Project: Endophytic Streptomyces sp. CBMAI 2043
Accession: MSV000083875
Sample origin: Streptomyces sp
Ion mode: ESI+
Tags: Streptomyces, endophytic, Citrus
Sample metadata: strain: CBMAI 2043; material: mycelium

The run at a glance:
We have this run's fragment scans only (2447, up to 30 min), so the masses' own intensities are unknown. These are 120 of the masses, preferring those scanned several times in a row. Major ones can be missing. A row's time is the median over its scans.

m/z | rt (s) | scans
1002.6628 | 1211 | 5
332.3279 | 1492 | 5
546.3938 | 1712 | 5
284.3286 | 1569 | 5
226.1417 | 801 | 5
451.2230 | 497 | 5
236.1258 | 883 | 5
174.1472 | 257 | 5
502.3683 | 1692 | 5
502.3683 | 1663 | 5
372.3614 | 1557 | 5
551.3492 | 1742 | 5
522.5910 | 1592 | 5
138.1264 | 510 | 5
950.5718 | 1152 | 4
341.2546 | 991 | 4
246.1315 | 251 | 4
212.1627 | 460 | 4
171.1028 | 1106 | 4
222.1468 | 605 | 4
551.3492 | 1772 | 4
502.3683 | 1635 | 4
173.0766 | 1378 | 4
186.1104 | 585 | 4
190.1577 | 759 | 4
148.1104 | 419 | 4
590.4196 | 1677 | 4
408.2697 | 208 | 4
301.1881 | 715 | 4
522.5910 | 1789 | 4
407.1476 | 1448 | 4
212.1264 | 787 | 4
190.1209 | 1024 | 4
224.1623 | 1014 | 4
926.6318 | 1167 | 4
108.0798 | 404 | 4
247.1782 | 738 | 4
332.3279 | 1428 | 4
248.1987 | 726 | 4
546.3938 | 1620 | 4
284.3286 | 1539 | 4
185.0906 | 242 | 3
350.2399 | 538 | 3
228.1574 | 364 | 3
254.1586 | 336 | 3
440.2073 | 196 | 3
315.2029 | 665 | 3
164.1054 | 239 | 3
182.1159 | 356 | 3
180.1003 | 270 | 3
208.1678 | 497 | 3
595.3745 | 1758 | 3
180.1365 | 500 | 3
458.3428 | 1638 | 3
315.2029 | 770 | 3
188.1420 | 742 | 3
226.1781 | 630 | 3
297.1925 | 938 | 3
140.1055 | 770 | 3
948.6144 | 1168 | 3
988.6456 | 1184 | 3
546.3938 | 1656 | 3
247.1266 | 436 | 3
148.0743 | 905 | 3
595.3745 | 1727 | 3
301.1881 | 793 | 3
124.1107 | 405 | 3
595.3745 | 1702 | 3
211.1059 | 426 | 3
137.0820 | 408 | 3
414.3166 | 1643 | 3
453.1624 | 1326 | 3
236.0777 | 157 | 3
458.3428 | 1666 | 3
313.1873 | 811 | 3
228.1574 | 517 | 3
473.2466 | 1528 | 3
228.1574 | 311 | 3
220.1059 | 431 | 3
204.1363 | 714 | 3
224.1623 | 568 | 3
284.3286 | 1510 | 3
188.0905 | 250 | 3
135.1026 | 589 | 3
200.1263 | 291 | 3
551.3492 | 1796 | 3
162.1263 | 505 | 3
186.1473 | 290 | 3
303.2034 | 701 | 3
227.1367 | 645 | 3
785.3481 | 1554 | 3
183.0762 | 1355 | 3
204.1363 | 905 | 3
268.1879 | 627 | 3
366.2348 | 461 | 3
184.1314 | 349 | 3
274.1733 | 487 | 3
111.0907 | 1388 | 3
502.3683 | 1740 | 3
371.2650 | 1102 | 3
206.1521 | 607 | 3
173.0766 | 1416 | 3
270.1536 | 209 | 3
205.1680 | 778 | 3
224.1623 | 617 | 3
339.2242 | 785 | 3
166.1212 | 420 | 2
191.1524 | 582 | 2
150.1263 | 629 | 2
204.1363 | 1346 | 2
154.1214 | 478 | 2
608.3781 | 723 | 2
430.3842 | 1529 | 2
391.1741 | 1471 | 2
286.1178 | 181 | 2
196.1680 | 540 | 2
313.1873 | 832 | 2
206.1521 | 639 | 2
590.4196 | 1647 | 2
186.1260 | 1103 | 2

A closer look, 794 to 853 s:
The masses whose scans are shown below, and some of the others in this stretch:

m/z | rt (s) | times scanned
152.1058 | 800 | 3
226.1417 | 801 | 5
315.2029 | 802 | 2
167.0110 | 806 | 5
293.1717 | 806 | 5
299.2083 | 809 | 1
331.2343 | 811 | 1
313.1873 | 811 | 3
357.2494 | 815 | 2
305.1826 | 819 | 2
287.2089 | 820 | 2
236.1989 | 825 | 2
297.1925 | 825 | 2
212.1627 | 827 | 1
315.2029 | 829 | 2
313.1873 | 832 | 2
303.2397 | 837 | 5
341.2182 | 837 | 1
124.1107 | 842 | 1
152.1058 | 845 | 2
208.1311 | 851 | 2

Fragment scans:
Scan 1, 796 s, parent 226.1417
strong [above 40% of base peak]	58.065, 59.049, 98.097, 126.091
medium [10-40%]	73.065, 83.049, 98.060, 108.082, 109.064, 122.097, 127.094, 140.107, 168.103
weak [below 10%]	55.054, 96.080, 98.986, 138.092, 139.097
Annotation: The ion is C12H20NO3+.
Annotated peaks:
168.103: C9H14NO2+ (loss of C3H6O)
140.107: C8H14NO+ (loss of C4H6O2)
138.092: C8H12NO+ (loss of C4H8O2)
126.091: C7H12NO+
122.097: C8H12N+
109.064: C7H9O+
108.082: C7H10N+
98.097: C6H12N+
98.060: C5H8NO+
96.080: C6H10N+
83.049: C5H7O+
73.065: C4H9O+
59.049: C3H7O+
58.065: C3H8N+
55.054: C4H7+

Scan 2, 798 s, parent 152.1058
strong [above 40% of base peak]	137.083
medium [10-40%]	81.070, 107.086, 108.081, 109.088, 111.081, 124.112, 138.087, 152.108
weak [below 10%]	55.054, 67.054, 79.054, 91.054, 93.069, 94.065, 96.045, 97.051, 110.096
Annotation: The ion is C9H14NO+.
Annotated peaks:
152.108: C9H14NO+ (precursor)
137.083: C8H11NO+•
124.112: C8H14N+ (loss of CO)
111.081: C7H11O+ (loss of C2H3N)
110.096: C7H12N+ (loss of C2H2O)
108.081: C7H10N+ (loss of C2H4O)
107.086: C8H11+ (loss of CH3NO)
96.045: C5H6NO+ (loss of C4H8)
94.065: C6H8N+ (loss of C3H6O)
93.069: C7H9+ (loss of C2H5NO)
91.054: C7H7+ (loss of C2H7NO)
81.070: C6H9+ (loss of C3H5NO)
79.054: C6H7+ (loss of C3H7NO)
67.054: C5H7+ (loss of C4H7NO)
55.054: C4H7+ (loss of C5H7NO)

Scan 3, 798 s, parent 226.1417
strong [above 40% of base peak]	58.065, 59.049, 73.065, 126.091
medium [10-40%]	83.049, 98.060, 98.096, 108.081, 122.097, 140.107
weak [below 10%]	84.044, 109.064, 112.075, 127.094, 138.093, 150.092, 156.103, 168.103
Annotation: The ion is C12H20NO3+.
Annotated peaks:
168.103: C9H14NO2+ (loss of C3H6O)
156.103: C8H14NO2+ (loss of C4H6O)
150.092: C9H12NO+ (loss of C3H8O2)
140.107: C8H14NO+ (loss of C4H6O2)
126.091: C7H12NO+
122.097: C8H12N+
108.081: C7H10N+
98.096: C6H12N+
98.060: C5H8NO+
84.044: C4H6NO+
83.049: C5H7O+
73.065: C4H9O+
59.049: C3H7O+
58.065: C3H8N+

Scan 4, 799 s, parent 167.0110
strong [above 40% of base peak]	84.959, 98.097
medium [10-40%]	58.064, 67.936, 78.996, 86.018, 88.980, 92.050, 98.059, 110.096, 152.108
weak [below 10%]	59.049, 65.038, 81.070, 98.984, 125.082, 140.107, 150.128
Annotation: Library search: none. No formula scored well. Fragments with one fitting formula: 59.049 C3H7O+.

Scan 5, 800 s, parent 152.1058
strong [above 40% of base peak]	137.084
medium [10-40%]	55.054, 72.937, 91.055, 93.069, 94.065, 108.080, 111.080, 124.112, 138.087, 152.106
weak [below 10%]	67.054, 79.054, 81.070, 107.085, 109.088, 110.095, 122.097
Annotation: Ion C9H14NO+, likely [M+H]+ of C9H13NO; structure open.
Annotated peaks:
152.106: C9H14NO+ (precursor)
137.084: C8H11NO+•
124.112: C8H14N+ (loss of CO)
122.097: C8H12N+ (loss of CH2O)
111.080: C7H11O+ (loss of C2H3N)
108.080: C7H10N+ (loss of C2H4O)
107.085: C8H11+ (loss of CH3NO)
94.065: C6H8N+ (loss of C3H6O)
93.069: C7H9+ (loss of C2H5NO)
91.055: C7H7+ (loss of C2H7NO)
81.070: C6H9+ (loss of C3H5NO)
79.054: C6H7+ (loss of C3H7NO)
67.054: C5H7+ (loss of C4H7NO)
55.054: C4H7+ (loss of C5H7NO)

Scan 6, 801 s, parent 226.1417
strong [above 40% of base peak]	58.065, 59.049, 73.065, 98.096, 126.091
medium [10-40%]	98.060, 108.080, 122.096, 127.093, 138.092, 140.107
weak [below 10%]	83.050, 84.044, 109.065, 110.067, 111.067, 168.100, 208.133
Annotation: The ion is C12H20NO3+.
Annotated peaks:
208.133: C12H18NO2+ (loss of H2O)
140.107: C8H14NO+ (loss of C4H6O2)
138.092: C8H12NO+ (loss of C4H8O2)
126.091: C7H12NO+
122.096: C8H12N+
109.065: C7H9O+
108.080: C7H10N+
98.096: C6H12N+
98.060: C5H8NO+
84.044: C4H6NO+
83.050: C5H7O+
73.065: C4H9O+
59.049: C3H7O+
58.065: C3H8N+

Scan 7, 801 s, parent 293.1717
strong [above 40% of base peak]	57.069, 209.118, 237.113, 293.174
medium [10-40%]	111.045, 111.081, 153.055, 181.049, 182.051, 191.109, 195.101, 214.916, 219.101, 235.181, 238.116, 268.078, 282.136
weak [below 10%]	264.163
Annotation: Tentative composition C17H25O4+. This scan alone may not settle the call.
Annotated peaks:
293.174: C17H25O4+ (precursor)
237.113: C13H17O4+ (loss of C4H8)
219.101: C13H15O3+ (loss of C4H10O)
209.118: C12H17O3+ (loss of C5H8O)
195.101: C11H15O3+ (loss of C6H10O)
181.049: C9H9O4+
153.055: C8H9O3+
111.081: C7H11O+
111.045: C6H7O2+
57.069: C4H9+

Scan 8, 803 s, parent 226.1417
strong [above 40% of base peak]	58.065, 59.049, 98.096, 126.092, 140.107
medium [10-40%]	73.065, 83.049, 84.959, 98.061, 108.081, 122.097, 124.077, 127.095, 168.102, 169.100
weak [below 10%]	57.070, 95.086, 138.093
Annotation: The ion is C12H20NO3+.
Annotated peaks:
168.102: C9H14NO2+ (loss of C3H6O)
140.107: C8H14NO+ (loss of C4H6O2)
126.092: C7H12NO+
122.097: C8H12N+
108.081: C7H10N+
98.096: C6H12N+
98.061: C5H8NO+
95.086: C7H11+
83.049: C5H7O+
73.065: C4H9O+
59.049: C3H7O+
58.065: C3H8N+
57.070: C4H9+

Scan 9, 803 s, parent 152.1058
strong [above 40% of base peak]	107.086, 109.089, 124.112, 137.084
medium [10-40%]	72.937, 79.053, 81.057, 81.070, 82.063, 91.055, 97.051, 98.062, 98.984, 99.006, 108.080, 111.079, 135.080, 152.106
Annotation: Ion C9H14NO+, likely [M+H]+ of C9H13NO; structure open.
Annotated peaks:
152.106: C9H14NO+ (precursor)
137.084: C8H11NO+•
135.080: C9H11O+ (loss of NH3)
124.112: C8H14N+ (loss of CO)
108.080: C7H10N+ (loss of C2H4O)
107.086: C8H11+ (loss of CH3NO)
91.055: C7H7+ (loss of C2H7NO)
81.070: C6H9+ (loss of C3H5NO)
79.053: C6H7+ (loss of C3H7NO)

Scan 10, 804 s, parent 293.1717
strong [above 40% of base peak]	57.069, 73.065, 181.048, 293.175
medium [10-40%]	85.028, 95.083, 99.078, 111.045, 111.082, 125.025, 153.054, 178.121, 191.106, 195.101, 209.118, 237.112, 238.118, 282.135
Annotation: The ion is C17H25O4+.

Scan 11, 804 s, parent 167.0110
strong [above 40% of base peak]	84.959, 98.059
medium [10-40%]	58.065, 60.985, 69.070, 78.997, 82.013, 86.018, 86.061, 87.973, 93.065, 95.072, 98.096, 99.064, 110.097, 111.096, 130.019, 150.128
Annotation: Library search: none. No formula scored well.

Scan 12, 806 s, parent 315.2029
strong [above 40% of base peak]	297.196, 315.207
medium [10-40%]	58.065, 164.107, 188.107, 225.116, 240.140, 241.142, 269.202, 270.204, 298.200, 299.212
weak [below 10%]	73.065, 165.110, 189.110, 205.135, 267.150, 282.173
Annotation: Ion C19H27N2O2+, likely [M+H]+ of C19H26N2O2; structure open.
Annotated peaks:
315.207: C19H27N2O2+ (precursor)
297.196: C19H25N2O+ (loss of H2O)
269.202: C18H25N2+ (loss of CH2O2)
267.150: C17H19N2O+
225.116: C15H15NO+•
188.107: C12H14NO+
164.107: C10H14NO+
73.065: C4H9O+
58.065: C3H8N+

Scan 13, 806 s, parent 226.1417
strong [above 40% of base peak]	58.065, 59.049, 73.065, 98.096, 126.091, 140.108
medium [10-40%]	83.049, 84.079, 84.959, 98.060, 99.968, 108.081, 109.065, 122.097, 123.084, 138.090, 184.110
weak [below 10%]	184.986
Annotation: The ion is C12H20NO3+.
Annotated peaks:
140.108: C8H14NO+ (loss of C4H6O2)
126.091: C7H12NO+
122.097: C8H12N+
109.065: C7H9O+
108.081: C7H10N+
98.096: C6H12N+
98.060: C5H8NO+
83.049: C5H7O+
73.065: C4H9O+
59.049: C3H7O+
58.065: C3H8N+

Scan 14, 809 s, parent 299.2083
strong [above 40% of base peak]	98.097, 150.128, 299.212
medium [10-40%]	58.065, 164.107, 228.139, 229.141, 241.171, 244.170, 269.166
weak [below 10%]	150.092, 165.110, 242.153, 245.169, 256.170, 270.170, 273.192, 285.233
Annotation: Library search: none. Formula candidates: C19H27N2O+ 0.34. Fragments with one fitting formula: 164.107 C10H14NO+, 150.128 C10H16N+, 98.097 C6H12N+, 58.065 C3H8N+.

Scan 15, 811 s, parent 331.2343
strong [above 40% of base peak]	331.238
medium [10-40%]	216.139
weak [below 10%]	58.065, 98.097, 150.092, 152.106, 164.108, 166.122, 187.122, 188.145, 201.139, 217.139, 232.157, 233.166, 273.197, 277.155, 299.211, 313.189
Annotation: Tentative composition C20H31N2O2+. This scan alone may not settle the call.
Annotated peaks:
331.238: C20H31N2O2+ (precursor)
299.211: C19H27N2O+ (loss of CH4O)
273.197: C17H25N2O+ (loss of C3H6O)
233.166: C14H21N2O+ (loss of C6H10O)
232.157: C14H20N2O+•
216.139: C14H18NO+
201.139: C13H17N2+
150.092: C9H12NO+
98.097: C6H12N+
58.065: C3H8N+

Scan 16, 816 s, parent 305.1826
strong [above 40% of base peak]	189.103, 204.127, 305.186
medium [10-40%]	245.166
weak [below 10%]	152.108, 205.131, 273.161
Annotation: Tentative composition C17H25N2O3+.
Annotated peaks:
305.186: C17H25N2O3+ (precursor)
273.161: C16H21N2O2+ (loss of CH4O)
245.166: C15H21N2O+ (loss of C2H4O2)
204.127: C12H16N2O+•
189.103: C11H13N2O+

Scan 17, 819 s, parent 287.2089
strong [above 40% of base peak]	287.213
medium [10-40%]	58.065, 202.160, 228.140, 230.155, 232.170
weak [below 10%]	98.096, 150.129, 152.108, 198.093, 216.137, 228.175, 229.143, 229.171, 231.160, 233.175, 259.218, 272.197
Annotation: Tentative composition C18H27N2O+.
Annotated peaks:
287.213: C18H27N2O+ (precursor)
259.218: C17H27N2+ (loss of CO)
232.170: C15H22NO+ (loss of C3H5N)
229.171: C15H21N2+ (loss of C3H6O)
228.175: C16H22N+ (loss of C2H5NO)
202.160: C14H20N+ (loss of C4H7NO)
152.108: C9H14NO+
98.096: C6H12N+
58.065: C3H8N+

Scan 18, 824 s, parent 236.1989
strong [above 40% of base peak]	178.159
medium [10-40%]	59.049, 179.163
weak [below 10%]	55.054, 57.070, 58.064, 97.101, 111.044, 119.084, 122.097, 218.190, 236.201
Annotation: The ion is C15H26NO+.
Annotated peaks:
236.201: C15H26NO+ (precursor)
218.190: C15H24N+ (loss of H2O)
178.159: C12H20N+ (loss of C3H6O)
122.097: C8H12N+
97.101: C7H13+
59.049: C3H7O+
58.064: C3H8N+
57.070: C4H9+
55.054: C4H7+

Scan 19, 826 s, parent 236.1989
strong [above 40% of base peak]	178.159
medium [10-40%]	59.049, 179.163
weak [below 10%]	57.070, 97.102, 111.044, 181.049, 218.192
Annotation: The ion is C15H26NO+.
Annotated peaks:
178.159: C12H20N+ (loss of C3H6O)
97.102: C7H13+
59.049: C3H7O+
57.070: C4H9+

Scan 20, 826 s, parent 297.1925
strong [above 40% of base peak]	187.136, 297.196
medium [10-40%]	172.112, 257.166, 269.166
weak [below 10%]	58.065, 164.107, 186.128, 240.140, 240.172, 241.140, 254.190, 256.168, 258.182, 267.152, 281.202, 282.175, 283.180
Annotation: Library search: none. Formula candidates: C19H25N2O+ 0.25. Neutral losses: HNCO to 254.190. Fragments with one fitting formula: 172.112 C12H14N+, 164.107 C10H14NO+, 58.065 C3H8N+.

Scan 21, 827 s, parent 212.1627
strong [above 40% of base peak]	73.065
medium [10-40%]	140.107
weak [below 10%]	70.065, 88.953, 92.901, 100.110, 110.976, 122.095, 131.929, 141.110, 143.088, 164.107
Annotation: Ion C12H22NO2+, likely [M+H]+ of C12H21NO2; structure open.
Annotated peaks:
164.107: C10H14NO+
140.107: C8H14NO+ (loss of C4H8O)
73.065: C4H9O+
70.065: C4H8N+

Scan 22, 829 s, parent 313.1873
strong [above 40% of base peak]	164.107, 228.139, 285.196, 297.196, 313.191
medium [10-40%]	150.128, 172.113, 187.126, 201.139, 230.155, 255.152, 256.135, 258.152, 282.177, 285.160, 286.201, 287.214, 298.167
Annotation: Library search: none. Formula candidates: C19H25N2O2+ 0.13. Neutral losses: CO to 285.196, C2H4 to 285.160. Fragments with one fitting formula: 150.128 C10H16N+.

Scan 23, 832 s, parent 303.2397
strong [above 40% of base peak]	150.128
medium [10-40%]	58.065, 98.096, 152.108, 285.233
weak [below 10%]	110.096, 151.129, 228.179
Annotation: Tentative composition C19H31N2O+. This scan alone may not settle the call.
Annotated peaks:
285.233: C19H29N2+ (loss of H2O)
152.108: C9H14NO+
150.128: C10H16N+
110.096: C7H12N+
98.096: C6H12N+
58.065: C3H8N+

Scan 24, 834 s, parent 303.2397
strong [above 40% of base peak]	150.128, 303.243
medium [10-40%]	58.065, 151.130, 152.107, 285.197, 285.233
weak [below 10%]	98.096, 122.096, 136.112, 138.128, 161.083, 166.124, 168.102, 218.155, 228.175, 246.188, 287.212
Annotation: Tentative composition C19H31N2O+.
Annotated peaks:
303.243: C19H31N2O+ (precursor)
287.212: C18H27N2O+ (loss of CH4)
285.233: C19H29N2+ (loss of H2O)
228.175: C16H22N+ (loss of C3H9NO)
218.155: C14H20NO+ (loss of C5H11N)
152.107: C9H14NO+
150.128: C10H16N+
138.128: C9H16N+
136.112: C9H14N+
122.096: C8H12N+
98.096: C6H12N+
58.065: C3H8N+

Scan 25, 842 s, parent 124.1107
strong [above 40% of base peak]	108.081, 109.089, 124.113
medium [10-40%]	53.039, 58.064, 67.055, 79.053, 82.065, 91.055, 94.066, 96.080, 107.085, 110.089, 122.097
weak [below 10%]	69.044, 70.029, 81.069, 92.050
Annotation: Ion C8H14N+, likely [M+H]+ of C8H13N; structure open.
Annotated peaks:
124.113: C8H14N+ (precursor)
108.081: C7H10N+ (loss of CH4)
107.085: C8H11+ (loss of NH3)
96.080: C6H10N+ (loss of C2H4)
94.066: C6H8N+ (loss of C2H6)
82.065: C5H8N+ (loss of C3H6)
81.069: C6H9+ (loss of C2H5N)
79.053: C6H7+ (loss of C2H7N)
67.055: C5H7+ (loss of C3H7N)
58.064: C3H8N+ (loss of C5H6)
53.039: C4H5+ (loss of C4H9N)
Ranked candidates for C8H13N [M+H]+:
2,4,6-trimethyl-3,4-dihydropyridine, CC1=CC(C)CC(C)=N1: 0.11
2,5,6-trimethyl-3,4-dihydropyridine, CC1=NC(C)=C(C)CC1: 0.11
2,2,3-trimethyl-5-methylidene-1H-pyrrole, C=C1C=C(C)C(C)(C)N1: 0.07
none of these: 0.71

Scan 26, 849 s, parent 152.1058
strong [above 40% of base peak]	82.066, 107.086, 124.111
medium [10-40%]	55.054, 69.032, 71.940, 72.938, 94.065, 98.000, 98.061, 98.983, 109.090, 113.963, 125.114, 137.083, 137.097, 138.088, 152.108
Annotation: The ion is C9H14NO+.
Annotated peaks:
152.108: C9H14NO+ (precursor)
137.083: C8H11NO+•
124.111: C8H14N+ (loss of CO)
107.086: C8H11+ (loss of CH3NO)
98.061: C5H8NO+ (loss of C4H6)
94.065: C6H8N+ (loss of C3H6O)
82.066: C5H8N+ (loss of C4H6O)
55.054: C4H7+ (loss of C5H7NO)
Ranked candidates for C9H13NO [M+H]+:
2-Acetyl-3-ethylidene-3,4,5,6-tetrahydropyridine, CC=C1CCCN=C1C(C)=O: 0.07
2,3,4,5,6,7-hexahydro-cyclopent[b]azepin-8(1H)-one, O=C1CCC2=C1NCCCC2: 0.05
none of these: 0.88

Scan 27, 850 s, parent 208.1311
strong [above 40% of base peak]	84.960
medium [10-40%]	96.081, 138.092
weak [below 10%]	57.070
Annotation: Tentative composition C12H18NO2+. The call may need more than this one scan. Some main peaks are unassigned, so the spectrum may be mixed.

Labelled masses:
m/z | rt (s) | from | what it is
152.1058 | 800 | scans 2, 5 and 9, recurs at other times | probably C9H13NO [M+H]+ (perhaps background, or a peak's tail)
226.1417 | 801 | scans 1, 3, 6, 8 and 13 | C12H20NO3+
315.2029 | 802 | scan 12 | probably C19H26N2O2 [M+H]+
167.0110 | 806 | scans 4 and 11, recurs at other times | not assigned (perhaps background, or a peak's tail)
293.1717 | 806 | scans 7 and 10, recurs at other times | tentatively C17H25O4+ (perhaps background, or a peak's tail)
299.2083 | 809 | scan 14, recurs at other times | not assigned (perhaps background, or a peak's tail)
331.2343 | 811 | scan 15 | tentatively C20H31N2O2+
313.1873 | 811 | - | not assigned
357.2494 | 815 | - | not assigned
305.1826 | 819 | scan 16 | tentatively C17H25N2O3+
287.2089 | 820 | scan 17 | tentatively C18H27N2O+
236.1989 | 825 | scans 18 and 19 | C15H26NO+
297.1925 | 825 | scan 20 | not assigned
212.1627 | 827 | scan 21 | probably C12H21NO2 [M+H]+
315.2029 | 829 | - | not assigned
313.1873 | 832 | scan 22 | not assigned
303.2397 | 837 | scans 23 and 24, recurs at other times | tentatively C19H31N2O+ (perhaps background, or a peak's tail)
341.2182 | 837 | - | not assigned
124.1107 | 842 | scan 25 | probably C8H13N [M+H]+
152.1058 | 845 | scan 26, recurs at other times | C9H14NO+ (perhaps background, or a peak's tail)
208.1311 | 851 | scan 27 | tentatively C12H18NO2+ (the spectrum may be mixed)